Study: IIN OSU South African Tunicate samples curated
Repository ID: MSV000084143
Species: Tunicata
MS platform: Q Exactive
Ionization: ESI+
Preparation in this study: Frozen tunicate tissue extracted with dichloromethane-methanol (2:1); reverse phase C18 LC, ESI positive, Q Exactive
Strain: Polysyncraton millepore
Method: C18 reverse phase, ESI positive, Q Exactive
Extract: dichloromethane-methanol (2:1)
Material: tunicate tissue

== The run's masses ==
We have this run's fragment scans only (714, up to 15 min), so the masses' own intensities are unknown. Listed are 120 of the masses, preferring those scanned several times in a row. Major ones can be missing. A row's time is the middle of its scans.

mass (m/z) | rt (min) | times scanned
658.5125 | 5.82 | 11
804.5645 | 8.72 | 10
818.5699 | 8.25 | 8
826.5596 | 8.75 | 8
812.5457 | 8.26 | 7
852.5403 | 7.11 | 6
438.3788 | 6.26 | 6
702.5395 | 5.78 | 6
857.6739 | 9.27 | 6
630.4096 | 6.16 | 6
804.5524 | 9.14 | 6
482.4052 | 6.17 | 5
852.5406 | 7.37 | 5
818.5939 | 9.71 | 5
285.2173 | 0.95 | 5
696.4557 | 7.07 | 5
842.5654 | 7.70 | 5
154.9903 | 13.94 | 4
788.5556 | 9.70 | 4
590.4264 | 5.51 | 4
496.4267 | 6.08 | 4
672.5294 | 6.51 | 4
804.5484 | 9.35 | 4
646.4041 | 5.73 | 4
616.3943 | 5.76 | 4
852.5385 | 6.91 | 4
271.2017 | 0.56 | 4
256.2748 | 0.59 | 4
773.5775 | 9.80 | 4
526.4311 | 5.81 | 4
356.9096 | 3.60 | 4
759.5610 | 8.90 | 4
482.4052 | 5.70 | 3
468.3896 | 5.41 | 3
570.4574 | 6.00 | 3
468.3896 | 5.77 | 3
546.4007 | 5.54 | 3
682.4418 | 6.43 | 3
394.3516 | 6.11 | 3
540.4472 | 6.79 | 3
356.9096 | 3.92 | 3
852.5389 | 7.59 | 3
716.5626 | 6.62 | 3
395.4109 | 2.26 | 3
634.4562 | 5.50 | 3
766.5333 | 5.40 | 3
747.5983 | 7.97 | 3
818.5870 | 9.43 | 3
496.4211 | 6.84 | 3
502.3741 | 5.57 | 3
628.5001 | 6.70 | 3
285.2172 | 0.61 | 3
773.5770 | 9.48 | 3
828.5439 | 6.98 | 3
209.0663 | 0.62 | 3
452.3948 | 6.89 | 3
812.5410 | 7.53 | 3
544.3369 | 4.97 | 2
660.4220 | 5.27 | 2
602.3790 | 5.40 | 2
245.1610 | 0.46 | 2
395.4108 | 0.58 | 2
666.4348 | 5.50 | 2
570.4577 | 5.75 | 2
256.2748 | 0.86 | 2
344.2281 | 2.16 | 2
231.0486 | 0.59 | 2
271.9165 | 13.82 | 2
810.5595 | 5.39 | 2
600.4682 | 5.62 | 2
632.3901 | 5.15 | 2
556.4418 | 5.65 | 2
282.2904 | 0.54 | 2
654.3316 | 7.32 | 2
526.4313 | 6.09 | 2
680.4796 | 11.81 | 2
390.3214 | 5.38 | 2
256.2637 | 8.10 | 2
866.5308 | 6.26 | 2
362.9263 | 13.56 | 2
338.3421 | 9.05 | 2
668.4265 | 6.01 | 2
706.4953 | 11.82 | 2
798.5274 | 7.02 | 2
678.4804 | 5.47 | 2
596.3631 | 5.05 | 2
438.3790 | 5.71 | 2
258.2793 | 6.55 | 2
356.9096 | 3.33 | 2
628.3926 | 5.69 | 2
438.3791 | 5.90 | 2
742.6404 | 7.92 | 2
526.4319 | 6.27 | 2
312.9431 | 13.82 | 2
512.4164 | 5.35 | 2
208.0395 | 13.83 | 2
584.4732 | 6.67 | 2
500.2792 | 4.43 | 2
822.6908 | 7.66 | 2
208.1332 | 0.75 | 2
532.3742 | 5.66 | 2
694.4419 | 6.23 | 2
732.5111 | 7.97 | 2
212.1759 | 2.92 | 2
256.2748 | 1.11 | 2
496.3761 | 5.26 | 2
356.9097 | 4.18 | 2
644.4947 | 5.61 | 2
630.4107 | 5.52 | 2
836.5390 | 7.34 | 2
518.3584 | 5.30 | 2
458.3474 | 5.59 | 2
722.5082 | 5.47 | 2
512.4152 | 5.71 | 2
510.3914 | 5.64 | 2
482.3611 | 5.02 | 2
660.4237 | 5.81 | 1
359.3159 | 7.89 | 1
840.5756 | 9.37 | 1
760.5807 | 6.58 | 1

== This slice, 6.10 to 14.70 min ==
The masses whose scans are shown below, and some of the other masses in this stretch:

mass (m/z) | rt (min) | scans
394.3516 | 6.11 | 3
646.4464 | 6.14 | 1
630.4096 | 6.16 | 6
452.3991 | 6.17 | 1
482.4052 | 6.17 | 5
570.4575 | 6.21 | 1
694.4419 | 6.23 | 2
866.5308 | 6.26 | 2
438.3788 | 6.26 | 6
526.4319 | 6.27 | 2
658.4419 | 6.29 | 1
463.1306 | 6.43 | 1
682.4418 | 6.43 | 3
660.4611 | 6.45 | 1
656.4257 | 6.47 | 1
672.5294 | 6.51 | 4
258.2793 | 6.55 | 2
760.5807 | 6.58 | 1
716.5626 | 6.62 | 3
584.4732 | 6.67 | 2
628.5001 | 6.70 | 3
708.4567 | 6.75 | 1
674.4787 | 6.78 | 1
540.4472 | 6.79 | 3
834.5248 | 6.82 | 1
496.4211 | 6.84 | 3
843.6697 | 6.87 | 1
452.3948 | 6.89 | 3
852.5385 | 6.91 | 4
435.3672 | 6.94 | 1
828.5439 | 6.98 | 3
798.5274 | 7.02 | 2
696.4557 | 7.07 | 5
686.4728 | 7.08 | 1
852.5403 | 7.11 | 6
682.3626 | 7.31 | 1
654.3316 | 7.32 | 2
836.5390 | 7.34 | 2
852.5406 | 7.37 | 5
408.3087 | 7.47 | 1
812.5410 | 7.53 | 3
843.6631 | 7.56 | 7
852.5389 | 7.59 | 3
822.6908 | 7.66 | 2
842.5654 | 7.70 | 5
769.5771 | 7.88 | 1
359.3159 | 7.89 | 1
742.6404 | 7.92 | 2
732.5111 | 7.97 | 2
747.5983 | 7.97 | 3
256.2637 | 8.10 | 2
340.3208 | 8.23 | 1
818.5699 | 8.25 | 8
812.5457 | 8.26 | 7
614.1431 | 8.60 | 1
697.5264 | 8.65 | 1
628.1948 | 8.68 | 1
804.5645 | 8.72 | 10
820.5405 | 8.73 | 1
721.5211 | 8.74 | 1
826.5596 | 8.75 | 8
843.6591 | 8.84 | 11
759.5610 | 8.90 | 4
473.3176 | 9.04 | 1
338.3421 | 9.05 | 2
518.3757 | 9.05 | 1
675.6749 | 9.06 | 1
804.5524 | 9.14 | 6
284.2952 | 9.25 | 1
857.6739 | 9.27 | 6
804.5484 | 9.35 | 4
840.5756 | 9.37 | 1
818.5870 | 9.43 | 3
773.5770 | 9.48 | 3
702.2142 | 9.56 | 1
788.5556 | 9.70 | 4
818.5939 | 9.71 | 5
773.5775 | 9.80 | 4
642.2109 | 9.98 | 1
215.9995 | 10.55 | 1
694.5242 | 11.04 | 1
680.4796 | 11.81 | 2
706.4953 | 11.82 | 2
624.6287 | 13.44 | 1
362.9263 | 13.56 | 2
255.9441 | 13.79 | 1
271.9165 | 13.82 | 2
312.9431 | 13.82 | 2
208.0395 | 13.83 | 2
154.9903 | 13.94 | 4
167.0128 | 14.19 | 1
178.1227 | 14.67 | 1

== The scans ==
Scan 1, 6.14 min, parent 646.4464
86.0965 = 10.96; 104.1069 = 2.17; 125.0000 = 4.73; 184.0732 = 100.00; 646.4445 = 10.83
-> Lipid: PC 26:2 (C34H64NO8P, [M+H]+). Sum composition; the individual chains are not resolved.
Fragment ions:
- 646.4445 precursor
- 125.0000 C2H6O4P+
- 86.0965 C5H12N+

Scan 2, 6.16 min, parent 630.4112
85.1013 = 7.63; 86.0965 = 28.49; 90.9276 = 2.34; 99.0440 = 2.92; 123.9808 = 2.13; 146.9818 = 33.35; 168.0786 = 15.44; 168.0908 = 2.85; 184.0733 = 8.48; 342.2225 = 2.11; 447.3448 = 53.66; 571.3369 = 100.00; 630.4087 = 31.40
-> C31H62NNaO8P+; most likely C31H62NO8P as [M+Na]+. No structure assigned. (p = 0.97).
Fragment ions:
- 630.4087 precursor
- 571.3369 C28H53NaO8P+ (loss of C3H9N)
- 146.9818 C2H5NaO4P+
- 86.0965 C5H12N+
- 85.1013 C6H13+

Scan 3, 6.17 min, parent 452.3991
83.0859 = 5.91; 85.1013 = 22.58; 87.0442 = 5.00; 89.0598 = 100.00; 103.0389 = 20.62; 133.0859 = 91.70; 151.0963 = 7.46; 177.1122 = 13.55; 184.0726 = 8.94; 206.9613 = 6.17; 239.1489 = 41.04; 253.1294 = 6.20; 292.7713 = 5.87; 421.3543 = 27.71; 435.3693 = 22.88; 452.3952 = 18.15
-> Fragments with one fitting formula: 133.0859 C6H13O3+, 103.0389 C4H7O3+, 89.0598 C4H9O2+, 87.0442 C4H7O2+, 85.1013 C6H13+, 83.0859 C6H11+. Commonly read as 133.0859 (polyethylene glycol unit), 89.0598 (polyethylene glycol unit), though other structures fit.

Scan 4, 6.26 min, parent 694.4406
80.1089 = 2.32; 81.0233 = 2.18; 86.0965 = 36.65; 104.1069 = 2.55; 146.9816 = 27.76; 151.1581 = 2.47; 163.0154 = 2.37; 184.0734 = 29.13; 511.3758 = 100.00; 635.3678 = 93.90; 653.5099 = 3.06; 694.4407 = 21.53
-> C36H66NNaO8P+; most likely C36H66NO8P as [M+Na]+. No structure assigned. (p = 1.00). Class: Glycerophospholipids.
Fragment ions:
- 694.4407 precursor
- 635.3678 C33H57NaO8P+ (loss of C3H9N)
- 146.9816 C2H5NaO4P+
- 86.0965 C5H12N+

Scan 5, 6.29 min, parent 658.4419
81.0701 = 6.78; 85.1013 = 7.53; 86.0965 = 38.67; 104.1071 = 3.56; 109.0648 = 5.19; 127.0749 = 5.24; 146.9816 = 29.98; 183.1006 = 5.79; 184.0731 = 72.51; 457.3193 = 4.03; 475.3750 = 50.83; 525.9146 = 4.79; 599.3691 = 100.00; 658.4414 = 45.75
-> C33H66NNaO8P+; most likely C33H66NO8P as [M+Na]+. No structure assigned. (p = 0.98). Class: Glycerophospholipids.
Fragment ions:
- 658.4414 precursor
- 599.3691 C30H57NaO8P+ (loss of C3H9N)
- 475.3750 C28H52NaO4+
- 183.1006 C10H15O3+
- 146.9816 C2H5NaO4P+
- 127.0749 C7H11O2+
- 109.0648 C7H9O+
- 86.0965 C5H12N+
- 85.1013 C6H13+
- 81.0701 C6H9+

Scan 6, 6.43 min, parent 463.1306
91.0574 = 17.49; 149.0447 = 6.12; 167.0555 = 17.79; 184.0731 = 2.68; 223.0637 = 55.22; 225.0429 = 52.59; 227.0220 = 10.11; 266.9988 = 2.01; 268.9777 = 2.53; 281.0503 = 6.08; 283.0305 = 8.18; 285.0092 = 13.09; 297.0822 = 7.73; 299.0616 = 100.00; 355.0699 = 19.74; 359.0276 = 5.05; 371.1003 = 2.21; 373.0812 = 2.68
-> Likely siloxane background ion. (p = 0.92)

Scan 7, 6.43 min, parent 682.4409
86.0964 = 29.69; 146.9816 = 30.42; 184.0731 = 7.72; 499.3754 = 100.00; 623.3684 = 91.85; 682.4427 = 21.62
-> C35H66NNaO8P+; most likely C35H66NO8P as [M+Na]+. No structure assigned. (p = 0.97). Class: Glycerophospholipids.
Fragment ions:
- 682.4427 precursor
- 623.3684 C32H57NaO8P+ (loss of C3H9N)
- 146.9816 C2H5NaO4P+
- 86.0964 C5H12N+

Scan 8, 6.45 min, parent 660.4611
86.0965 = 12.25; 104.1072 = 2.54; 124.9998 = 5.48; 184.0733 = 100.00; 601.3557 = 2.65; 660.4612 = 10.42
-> Elutes with scan 7, and together they fit one molecule, C35H66NO8P, as [M+Na]+ there and [M+H]+ here. So this ion is probably C35H67NO8P+.
Fragment ions:
- 660.4612 precursor
- 124.9998 C2H6O4P+
- 86.0965 C5H12N+

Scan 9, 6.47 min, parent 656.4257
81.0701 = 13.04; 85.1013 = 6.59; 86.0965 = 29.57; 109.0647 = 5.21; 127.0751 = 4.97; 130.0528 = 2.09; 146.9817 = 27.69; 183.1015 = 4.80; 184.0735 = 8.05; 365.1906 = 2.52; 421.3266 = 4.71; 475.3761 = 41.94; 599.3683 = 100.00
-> Tentative formulas, best first: C33H64NNaO8P+ 0.52. The first would be C33H64NO8P as [M+Na]+. If C33H64NNaO8P+: assigned ions: 599.3683 C30H57NaO8P+, 421.3266 C24H46NaO4+, 183.1015 C10H15O3+, 146.9817 C2H5NaO4P+, 127.0751 C7H11O2+, 109.0647 C7H9O+, 86.0965 C5H12N+, 85.1013 C6H13+, 81.0701 C6H9+.

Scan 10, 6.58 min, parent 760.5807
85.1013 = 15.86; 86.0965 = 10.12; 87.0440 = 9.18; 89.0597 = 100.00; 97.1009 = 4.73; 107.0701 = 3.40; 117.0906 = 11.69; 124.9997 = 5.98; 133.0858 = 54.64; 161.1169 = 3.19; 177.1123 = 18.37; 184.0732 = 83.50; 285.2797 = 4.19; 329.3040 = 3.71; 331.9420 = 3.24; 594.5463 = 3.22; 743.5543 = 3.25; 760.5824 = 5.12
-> Fragments are those of a phosphatidylcholine. Mass fits PC 34:1, C42H82NO8P, as [M+H]+.
Fragment ions:
- 760.5824 precursor
- 285.2797 C18H37O2+
- 124.9997 C2H6O4P+
- 117.0906 C6H13O2+
- 97.1009 C7H13+
- 87.0440 C4H7O2+
- 86.0965 C5H12N+
- 85.1013 C6H13+

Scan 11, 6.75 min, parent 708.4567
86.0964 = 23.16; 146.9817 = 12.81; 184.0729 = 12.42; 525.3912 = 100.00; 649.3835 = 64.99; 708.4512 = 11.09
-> Precursor loses C3H9N to 649.3835. Tentative formulas, best first: C37H68NNaO8P+ 0.70. The first would be C37H68NO8P as [M+Na]+. If C37H68NNaO8P+: assigned ions: 649.3835 C34H59NaO8P+, 146.9817 C2H5NaO4P+, 86.0964 C5H12N+.

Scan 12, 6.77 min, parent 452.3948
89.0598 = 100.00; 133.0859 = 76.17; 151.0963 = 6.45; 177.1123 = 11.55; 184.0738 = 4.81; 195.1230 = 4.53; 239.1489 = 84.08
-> Likely CCCCCCCCCCCCCCOCCOCCOCCOCCOCCO or a close isomer (C24H50O6, [M+NH4]+). (p = 0.75). Class: Organooxygen compounds.
Fragment ions:
- 239.1489 C10H23O6+
- 195.1230 C8H19O5+
- 151.0963 C6H15O4+

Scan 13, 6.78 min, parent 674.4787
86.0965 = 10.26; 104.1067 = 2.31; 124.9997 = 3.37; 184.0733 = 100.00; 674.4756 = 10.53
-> phosphatidylcholine; PC 28:2; C36H68NO8P; [M+H]+.
Fragment ions:
- 674.4756 precursor
- 86.0965 C5H12N+

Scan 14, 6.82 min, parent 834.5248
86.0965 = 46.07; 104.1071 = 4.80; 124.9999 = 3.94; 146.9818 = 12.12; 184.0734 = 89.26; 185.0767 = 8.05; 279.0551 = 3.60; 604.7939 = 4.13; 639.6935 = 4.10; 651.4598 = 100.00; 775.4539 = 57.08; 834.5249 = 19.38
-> Precursor loses C3H9N to 775.4539. Fragments with one fitting formula: 86.0965 C5H12N+.

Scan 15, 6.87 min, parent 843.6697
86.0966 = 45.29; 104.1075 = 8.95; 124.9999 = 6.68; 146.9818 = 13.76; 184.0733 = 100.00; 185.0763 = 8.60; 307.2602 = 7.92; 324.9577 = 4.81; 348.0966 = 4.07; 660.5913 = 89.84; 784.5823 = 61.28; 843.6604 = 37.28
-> Fragments with one fitting formula: 104.1075 C5H14NO+, 86.0966 C5H12N+.

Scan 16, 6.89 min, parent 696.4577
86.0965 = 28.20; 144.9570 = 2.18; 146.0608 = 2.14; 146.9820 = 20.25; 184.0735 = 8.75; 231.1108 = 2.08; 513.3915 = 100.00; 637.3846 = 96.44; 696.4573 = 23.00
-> Precursor loses C3H9N to 637.3846. Tentative formulas, best first: C36H68NNaO8P+ 0.79. The first would be C36H68NO8P as [M+Na]+. If C36H68NNaO8P+: peaks explained: 637.3846 C33H59NaO8P+, 146.9820 C2H5NaO4P+, 86.0965 C5H12N+.

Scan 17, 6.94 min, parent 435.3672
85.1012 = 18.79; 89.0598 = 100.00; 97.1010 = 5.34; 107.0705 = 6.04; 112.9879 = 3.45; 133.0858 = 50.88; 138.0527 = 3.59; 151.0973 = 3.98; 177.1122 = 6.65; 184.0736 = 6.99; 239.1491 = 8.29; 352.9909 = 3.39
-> Appears at about the same time as scan 12, and together they fit one molecule, C24H50O6, as [M+NH4]+ there and [M+H]+ here. [M+H]+ of C24H50O6; a weak lead is CCCCCCCCCCCCCCOCCOCCOCCOCCOCCO or something close to it. (p = 0.57).
Fragment ions:
- 239.1491 C10H23O6+
- 107.0705 C4H11O3+
- 97.1010 C7H13+
- 85.1012 C6H13+

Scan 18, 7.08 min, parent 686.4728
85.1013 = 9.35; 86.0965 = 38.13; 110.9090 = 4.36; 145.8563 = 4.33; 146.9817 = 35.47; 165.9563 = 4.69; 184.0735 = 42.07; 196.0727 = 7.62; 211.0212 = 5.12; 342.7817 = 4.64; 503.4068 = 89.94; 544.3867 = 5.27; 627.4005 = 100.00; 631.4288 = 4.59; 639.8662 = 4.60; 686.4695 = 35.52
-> C35H70NNaO8P+; most likely C35H70NO8P as [M+Na]+. No structure assigned. (p = 0.91). Class: Glycerophospholipids.
Fragment ions:
- 686.4695 precursor
- 631.4288 C32H65NaO8P+ (loss of C3H5N)
- 627.4005 C32H61NaO8P+ (loss of C3H9N)
- 146.9817 C2H5NaO4P+
- 86.0965 C5H12N+
- 85.1013 C6H13+

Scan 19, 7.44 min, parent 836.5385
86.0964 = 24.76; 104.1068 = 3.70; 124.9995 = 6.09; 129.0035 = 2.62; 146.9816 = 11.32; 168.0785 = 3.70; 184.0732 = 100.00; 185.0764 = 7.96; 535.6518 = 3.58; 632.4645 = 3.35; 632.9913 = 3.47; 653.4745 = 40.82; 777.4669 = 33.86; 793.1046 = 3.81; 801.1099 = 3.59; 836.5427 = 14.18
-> Precursor loses C3H9N to 777.4669. Fragments with one fitting formula: 86.0964 C5H12N+.

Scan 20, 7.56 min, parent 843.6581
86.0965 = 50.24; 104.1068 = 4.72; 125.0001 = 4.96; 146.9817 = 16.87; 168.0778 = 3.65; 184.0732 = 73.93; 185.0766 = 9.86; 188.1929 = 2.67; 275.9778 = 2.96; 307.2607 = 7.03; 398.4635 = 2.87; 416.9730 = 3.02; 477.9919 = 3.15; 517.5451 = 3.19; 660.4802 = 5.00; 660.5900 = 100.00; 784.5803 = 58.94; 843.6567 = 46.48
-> Tentative composition C45H93N2NaO8P+. This spectrum alone may not be enough to confirm it. (p = 0.52).
Fragment ions:
- 843.6567 precursor
- 784.5803 C42H84NNaO8P+ (loss of C3H9N)
- 146.9817 C2H5NaO4P+
- 104.1068 C5H14NO+
- 86.0965 C5H12N+

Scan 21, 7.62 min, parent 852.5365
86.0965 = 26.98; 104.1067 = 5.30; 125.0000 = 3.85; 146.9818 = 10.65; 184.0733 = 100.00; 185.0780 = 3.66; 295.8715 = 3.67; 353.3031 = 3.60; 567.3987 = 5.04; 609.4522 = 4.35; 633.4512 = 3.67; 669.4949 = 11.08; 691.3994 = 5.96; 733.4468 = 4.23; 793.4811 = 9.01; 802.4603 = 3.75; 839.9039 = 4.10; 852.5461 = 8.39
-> Fragments with one fitting formula: 104.1067 C5H14NO+, 86.0965 C5H12N+.

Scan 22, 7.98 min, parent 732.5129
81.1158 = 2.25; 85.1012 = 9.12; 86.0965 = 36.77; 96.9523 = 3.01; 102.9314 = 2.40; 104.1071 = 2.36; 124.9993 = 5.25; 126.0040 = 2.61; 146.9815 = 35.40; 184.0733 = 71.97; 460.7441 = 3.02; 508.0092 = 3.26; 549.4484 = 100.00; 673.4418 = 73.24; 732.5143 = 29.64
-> Fragments with one fitting formula: 86.0965 C5H12N+, 85.1012 C6H13+. Tentative formulas, best first: C37H76NNaO9P+ 0.19.

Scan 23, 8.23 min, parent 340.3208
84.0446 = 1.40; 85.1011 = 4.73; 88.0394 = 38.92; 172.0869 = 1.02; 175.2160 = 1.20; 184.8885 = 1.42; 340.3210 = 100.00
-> The ion is C21H42NO2+. (p = 0.94).
Fragment ions:
- 340.3210 precursor
- 88.0394 C3H6NO2+
- 85.1011 C6H13+

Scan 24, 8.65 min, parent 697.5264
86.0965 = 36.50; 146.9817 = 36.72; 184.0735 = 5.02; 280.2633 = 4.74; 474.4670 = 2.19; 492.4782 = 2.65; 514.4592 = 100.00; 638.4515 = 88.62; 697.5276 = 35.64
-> [M+Na]+ of SM 32:1;O2, C37H75N2O6P. (p = 0.97).
Fragment ions:
- 697.5276 precursor
- 638.4515 C34H66NNaO6P+ (loss of C3H9N)
- 280.2633 C18H34NO+
- 146.9817 C2H5NaO4P+
- 86.0965 C5H12N+

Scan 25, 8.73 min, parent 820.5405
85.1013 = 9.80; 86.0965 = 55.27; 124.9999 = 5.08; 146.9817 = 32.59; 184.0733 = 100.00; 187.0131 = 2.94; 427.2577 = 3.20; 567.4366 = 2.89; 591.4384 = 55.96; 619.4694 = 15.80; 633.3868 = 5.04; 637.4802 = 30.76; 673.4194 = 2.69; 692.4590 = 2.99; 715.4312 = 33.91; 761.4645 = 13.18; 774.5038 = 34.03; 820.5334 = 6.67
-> Precursor loses C3H9N to 761.4645. Fragments with one fitting formula: 86.0965 C5H12N+, 85.1013 C6H13+.

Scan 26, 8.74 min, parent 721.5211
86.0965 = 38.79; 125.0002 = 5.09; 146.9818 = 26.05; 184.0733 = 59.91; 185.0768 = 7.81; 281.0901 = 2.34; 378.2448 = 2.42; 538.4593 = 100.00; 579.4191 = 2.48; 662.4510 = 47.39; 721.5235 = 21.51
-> C39H75N2NaO6P+; most likely C39H75N2O6P as [M+Na]+. No structure assigned. (p = 0.98). Class: Sphingolipids.
Fragment ions:
- 721.5235 precursor
- 662.4510 C36H66NNaO6P+ (loss of C3H9N)
- 146.9818 C2H5NaO4P+
- 86.0965 C5H12N+

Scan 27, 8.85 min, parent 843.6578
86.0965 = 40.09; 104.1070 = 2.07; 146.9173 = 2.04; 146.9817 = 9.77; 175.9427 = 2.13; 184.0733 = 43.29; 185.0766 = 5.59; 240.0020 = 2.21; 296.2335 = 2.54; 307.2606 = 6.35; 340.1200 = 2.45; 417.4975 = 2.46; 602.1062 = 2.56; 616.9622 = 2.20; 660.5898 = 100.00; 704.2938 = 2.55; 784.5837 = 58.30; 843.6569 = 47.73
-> Tentative composition C45H93N2NaO8P+. This spectrum alone may not be enough to confirm it. (p = 0.62).
Fragment ions:
- 843.6569 precursor
- 784.5837 C42H84NNaO8P+ (loss of C3H9N)
- 146.9817 C2H5NaO4P+
- 86.0965 C5H12N+

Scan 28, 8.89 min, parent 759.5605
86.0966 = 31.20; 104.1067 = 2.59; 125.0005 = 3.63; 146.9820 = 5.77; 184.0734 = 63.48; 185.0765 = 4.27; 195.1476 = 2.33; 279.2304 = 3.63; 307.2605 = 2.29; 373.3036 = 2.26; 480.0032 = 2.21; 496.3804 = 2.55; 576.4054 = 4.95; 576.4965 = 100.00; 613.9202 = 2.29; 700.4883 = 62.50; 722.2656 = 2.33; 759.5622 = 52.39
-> A weak lead: SM 34:0;O4, C39H81N2O8P, [M+Na]+. (p = 0.60).
Fragment ions:
- 759.5622 precursor
- 700.4883 C36H72NNaO8P+ (loss of C3H9N)
- 146.9820 C2H5NaO4P+
- 86.0966 C5H12N+

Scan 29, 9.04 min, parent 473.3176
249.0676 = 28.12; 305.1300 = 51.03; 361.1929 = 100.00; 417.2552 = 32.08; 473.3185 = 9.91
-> C29H46O3P+; most likely C29H45O3P as [M+H]+. No structure assigned. (p = 0.93). Class: Benzene and substituted derivatives.
Ranked candidates for C29H45O3P [M+H]+:
- 0.25 CC(C)(C)c1ccc(OP(C)(=O)Oc2ccc(C(C)(C)C)cc2C(C)(C)C)c(C(C)(C)C)c1
- 0.14 bis(2,4-ditert-butylphenyl) methyl phosphite, COP(Oc1ccc(C(C)(C)C)cc1C(C)(C)C)Oc1ccc(C(C)(C)C)cc1C(C)(C)C
- 0.11 Cc1cc(C(C)(C)C)c(OP(O)Oc2ccc(C(C)(C)C)cc2C(C)(C)C)c(C(C)(C)C)c1
- 0.50 something else
Fragment ions:
- 473.3185 precursor
- 417.2552 C25H38O3P+ (loss of C4H8)
- 361.1929 C21H30O3P+
- 305.1300 C17H22O3P+
- 249.0676 C13H14O3P+

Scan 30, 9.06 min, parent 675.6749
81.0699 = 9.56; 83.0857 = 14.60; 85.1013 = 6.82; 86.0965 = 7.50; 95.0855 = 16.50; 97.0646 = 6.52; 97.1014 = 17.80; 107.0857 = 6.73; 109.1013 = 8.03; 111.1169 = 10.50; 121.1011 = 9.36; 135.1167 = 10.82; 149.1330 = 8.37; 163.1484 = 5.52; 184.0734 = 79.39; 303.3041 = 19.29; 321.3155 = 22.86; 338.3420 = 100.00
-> The ion at 338.3420 would be the monomer if this is a proton-bound dimer. Fragments with one fitting formula: 163.1484 C12H19+, 149.1330 C11H17+, 135.1167 C10H15+, 121.1011 C9H13+, 111.1169 C8H15+, 109.1013 C8H13+, 107.0857 C8H11+, 97.1014 C7H13+, 95.0855 C7H11+, 86.0965 C5H12N+, 85.1013 C6H13+, 83.0857 C6H11+, 81.0699 C6H9+.

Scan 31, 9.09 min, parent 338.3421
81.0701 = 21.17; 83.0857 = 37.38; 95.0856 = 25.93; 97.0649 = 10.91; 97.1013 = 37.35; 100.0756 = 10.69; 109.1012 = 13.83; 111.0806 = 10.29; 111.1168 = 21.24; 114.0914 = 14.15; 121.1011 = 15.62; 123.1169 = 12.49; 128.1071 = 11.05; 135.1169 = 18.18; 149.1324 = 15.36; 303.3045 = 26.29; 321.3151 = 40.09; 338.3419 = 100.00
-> Lipid FA 22:1 amide (C22H43NO, [M+H]+), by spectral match. (fatty acid amide).
Fragment ions:
- 338.3419 precursor
- 321.3151 C22H41O+ (loss of NH3)
- 303.3045 C22H39+ (loss of H2O + NH3)
- 149.1324 C11H17+
- 135.1169 C10H15+
- 128.1071 C7H14NO+
- 123.1169 C9H15+
- 121.1011 C9H13+
- 114.0914 C6H12NO+
- 111.1168 C8H15+
- 111.0806 C7H11O+
- 109.1012 C8H13+
- 100.0756 C5H10NO+
- 97.1013 C7H13+
- 97.0649 C6H9O+
- 95.0856 C7H11+
- 83.0857 C6H11+
- 81.0701 C6H9+

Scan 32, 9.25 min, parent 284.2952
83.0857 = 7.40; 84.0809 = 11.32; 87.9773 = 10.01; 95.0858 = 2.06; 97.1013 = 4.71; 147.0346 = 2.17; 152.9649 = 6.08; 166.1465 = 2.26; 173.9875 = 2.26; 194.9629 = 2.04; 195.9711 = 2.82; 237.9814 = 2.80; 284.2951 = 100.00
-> C18H38NO+; most likely C18H37NO as [M+H]+. No structure assigned.

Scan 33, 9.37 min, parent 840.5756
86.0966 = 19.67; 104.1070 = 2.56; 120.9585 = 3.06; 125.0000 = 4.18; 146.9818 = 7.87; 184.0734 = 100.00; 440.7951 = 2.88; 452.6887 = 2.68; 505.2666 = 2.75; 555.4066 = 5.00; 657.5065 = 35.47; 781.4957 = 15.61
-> Tentative composition C44H84NNaO10P+. This ion alone may not settle the call. (p = 0.66).
Fragment ions:
- 781.4957 C41H75NaO10P+ (loss of C3H9N)
- 146.9818 C2H5NaO4P+
- 86.0966 C5H12N+

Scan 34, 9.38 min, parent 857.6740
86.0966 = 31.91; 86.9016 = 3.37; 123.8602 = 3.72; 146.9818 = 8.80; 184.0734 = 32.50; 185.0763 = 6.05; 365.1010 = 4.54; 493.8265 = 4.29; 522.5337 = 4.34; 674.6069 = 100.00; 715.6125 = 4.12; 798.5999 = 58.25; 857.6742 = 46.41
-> Precursor loses C3H9N to 798.5999. Fragments with one fitting formula: 86.0966 C5H12N+.

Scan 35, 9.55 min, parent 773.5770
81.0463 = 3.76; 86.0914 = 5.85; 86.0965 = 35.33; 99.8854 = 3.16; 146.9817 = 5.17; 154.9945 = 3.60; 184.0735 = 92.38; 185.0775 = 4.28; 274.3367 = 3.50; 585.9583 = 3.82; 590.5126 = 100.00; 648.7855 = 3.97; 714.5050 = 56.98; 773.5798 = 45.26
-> Precursor loses C3H9N to 714.5050. Fragments with one fitting formula: 86.0965 C5H12N+.

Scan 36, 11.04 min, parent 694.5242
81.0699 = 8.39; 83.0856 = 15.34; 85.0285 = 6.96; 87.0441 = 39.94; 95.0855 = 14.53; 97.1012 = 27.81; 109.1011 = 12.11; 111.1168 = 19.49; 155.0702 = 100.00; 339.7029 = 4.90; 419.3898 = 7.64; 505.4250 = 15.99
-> Tentative formulas, best first: C40H72NO8+ 0.74. The first would be C40H71NO8 as [M+H]+. If C40H72NO8+: assigned ions: 505.4250 C32H57O4+, 419.3898 C28H51O2+, 155.0702 C8H11O3+, 111.1168 C8H15+, 109.1011 C8H13+, 97.1012 C7H13+, 95.0855 C7H11+, 87.0441 C4H7O2+, 85.0285 C4H5O2+, 83.0856 C6H11+, 81.0699 C6H9+.

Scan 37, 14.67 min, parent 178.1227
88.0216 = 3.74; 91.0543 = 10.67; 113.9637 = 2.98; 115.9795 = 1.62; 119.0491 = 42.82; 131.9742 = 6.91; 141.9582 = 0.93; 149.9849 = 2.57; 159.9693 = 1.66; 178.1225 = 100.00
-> The ion is C11H16NO+. (p = 1.00).
Ranked candidates for C11H16NO [M]+:
- 0.12 [(E)-2-(4-hydroxyphenyl)ethenyl]-trimethylazanium, C[N+](C)(C)C=Cc1ccc(O)cc1
- 0.10 trimethyl(phenacyl)azanium, C[N+](C)(C)CC(=O)c1ccccc1
- 0.06 trimethyl-(4-methylbenzoyl)azanium, Cc1ccc(C(=O)[N+](C)(C)C)cc1
- 0.05 (2-formylphenyl)methyl-trimethylazanium, C[N+](C)(C)Cc1ccccc1C=O
- 0.67 something else
Fragment ions:
- 178.1225 precursor
- 119.0491 C8H7O+ (loss of C3H9N)
- 91.0543 C7H7+ (loss of C4H9NO)

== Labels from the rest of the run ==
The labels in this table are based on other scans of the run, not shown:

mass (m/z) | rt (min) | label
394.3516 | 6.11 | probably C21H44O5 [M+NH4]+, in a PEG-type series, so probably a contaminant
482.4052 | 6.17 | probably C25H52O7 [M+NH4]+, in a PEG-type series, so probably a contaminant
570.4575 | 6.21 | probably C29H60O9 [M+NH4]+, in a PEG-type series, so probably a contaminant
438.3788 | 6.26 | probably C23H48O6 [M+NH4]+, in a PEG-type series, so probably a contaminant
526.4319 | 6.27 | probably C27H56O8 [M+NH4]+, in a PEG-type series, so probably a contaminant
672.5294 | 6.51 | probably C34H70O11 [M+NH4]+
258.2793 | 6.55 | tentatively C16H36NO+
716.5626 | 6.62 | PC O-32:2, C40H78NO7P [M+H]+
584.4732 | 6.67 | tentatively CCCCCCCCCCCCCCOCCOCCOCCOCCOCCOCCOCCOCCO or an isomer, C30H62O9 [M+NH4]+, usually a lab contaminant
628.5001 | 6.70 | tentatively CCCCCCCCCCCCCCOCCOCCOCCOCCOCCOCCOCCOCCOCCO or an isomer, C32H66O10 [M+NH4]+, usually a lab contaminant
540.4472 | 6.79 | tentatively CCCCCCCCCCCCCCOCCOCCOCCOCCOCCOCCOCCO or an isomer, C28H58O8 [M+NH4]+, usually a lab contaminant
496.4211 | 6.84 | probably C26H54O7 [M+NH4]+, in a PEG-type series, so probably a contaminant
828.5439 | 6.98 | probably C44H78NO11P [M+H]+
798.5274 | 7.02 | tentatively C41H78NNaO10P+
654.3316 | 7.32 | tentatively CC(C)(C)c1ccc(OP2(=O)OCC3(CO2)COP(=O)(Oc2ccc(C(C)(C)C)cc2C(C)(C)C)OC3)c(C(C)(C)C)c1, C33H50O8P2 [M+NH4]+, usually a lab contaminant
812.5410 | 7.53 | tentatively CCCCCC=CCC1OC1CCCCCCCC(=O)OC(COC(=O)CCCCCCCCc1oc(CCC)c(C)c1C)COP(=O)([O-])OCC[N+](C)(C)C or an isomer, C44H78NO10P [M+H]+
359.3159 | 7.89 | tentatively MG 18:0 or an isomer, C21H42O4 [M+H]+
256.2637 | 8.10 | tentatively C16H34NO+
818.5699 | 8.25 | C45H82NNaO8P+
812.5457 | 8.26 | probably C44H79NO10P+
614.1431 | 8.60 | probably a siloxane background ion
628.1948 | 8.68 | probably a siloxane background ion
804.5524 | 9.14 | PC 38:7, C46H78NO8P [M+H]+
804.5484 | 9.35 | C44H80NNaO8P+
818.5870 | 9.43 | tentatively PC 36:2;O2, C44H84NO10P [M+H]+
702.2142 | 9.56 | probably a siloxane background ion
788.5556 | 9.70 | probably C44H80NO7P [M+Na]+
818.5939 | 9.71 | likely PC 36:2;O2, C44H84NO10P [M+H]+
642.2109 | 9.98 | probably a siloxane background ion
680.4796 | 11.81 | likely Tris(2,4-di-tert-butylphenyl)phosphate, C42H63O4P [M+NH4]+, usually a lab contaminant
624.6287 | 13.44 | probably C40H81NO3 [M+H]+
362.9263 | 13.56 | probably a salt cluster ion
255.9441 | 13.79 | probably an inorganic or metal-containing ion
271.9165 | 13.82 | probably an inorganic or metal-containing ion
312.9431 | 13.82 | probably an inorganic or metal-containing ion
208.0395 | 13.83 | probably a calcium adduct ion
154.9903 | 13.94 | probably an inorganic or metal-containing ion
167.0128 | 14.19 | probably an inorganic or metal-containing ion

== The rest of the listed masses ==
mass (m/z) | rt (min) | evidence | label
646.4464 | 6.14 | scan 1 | PC 26:2, C34H64NO8P [M+H]+
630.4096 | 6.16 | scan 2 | probably C31H62NO8P [M+Na]+
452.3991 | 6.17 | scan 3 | unknown
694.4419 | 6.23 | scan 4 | probably C36H66NO8P [M+Na]+
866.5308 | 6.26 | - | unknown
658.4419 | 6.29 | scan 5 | probably C33H66NO8P [M+Na]+
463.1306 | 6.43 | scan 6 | probably a siloxane background ion
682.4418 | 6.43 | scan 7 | probably C35H66NO8P [M+Na]+
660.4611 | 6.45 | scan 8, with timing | probably [M+H]+ of the molecule that gives 682.4418 (C35H66NO8P)
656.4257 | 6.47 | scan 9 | unknown
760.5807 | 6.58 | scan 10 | PC 34:1, C42H82NO8P [M+H]+
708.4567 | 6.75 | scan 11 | unknown
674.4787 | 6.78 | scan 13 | PC 28:2, C36H68NO8P [M+H]+
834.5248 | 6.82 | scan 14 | unknown
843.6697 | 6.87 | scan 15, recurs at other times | unknown (perhaps background, or a peak's tail)
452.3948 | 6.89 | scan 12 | likely CCCCCCCCCCCCCCOCCOCCOCCOCCOCCO or an isomer, C24H50O6 [M+NH4]+, usually a lab contaminant
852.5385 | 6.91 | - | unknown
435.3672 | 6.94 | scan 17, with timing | probably [M+H]+ of the molecule that gives 452.3948 (likely CCCCCCCCCCCCCCOCCOCCOCCOCCOCCO or an isomer), usually a lab contaminant
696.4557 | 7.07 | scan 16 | unknown
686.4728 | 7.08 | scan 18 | probably C35H70NO8P [M+Na]+
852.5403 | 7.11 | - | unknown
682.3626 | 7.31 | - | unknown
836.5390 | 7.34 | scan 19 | unknown
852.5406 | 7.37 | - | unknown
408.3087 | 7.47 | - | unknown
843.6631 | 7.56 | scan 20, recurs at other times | tentatively C45H93N2NaO8P+ (perhaps background, or a peak's tail)
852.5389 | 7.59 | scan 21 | unknown
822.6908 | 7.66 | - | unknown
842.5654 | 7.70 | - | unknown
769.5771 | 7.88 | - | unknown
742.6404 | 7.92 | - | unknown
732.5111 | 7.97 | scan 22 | unknown
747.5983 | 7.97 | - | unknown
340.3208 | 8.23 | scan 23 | C21H42NO2+
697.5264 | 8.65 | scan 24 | SM 32:1;O2, C37H75N2O6P [M+Na]+
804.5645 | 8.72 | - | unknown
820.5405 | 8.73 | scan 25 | unknown
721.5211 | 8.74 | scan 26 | probably C39H75N2O6P [M+Na]+
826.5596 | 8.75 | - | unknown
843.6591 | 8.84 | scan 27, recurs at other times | tentatively C45H93N2NaO8P+ (perhaps background, or a peak's tail)
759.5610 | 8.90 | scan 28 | tentatively SM 34:0;O4, C39H81N2O8P [M+Na]+
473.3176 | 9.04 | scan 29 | probably C29H45O3P [M+H]+
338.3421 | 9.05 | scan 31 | putatively FA 22:1 amide, C22H43NO [M+H]+, usually a lab contaminant
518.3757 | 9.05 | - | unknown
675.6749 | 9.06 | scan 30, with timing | probably [2M+H]+ of the molecule that gives 338.3421 (putatively FA 22:1 amide), usually a lab contaminant
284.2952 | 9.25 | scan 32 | probably C18H37NO [M+H]+
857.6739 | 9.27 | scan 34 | unknown
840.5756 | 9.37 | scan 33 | tentatively C44H84NNaO10P+
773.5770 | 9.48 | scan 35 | unknown
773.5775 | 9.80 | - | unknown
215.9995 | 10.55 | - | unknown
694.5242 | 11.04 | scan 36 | unknown
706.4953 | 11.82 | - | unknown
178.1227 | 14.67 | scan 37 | C11H16NO+

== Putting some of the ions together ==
- At 6.43 min, 2 masses probably come from one molecule, C35H66NO8P: 682.4418 [M+Na]+ and 660.4611 [M+H]+.
- At 6.89 min, 2 masses probably come from one molecule, likely CCCCCCCCCCCCCCOCCOCCOCCOCCOCCO or an isomer (C24H50O6), usually a lab contaminant: 452.3948 [M+NH4]+ and 435.3672 [M+H]+.
- At 9.05 min, 2 masses probably come from one molecule, putatively FA 22:1 amide (C22H43NO), usually a lab contaminant: 338.3421 [M+H]+ and 675.6749 [2M+H]+.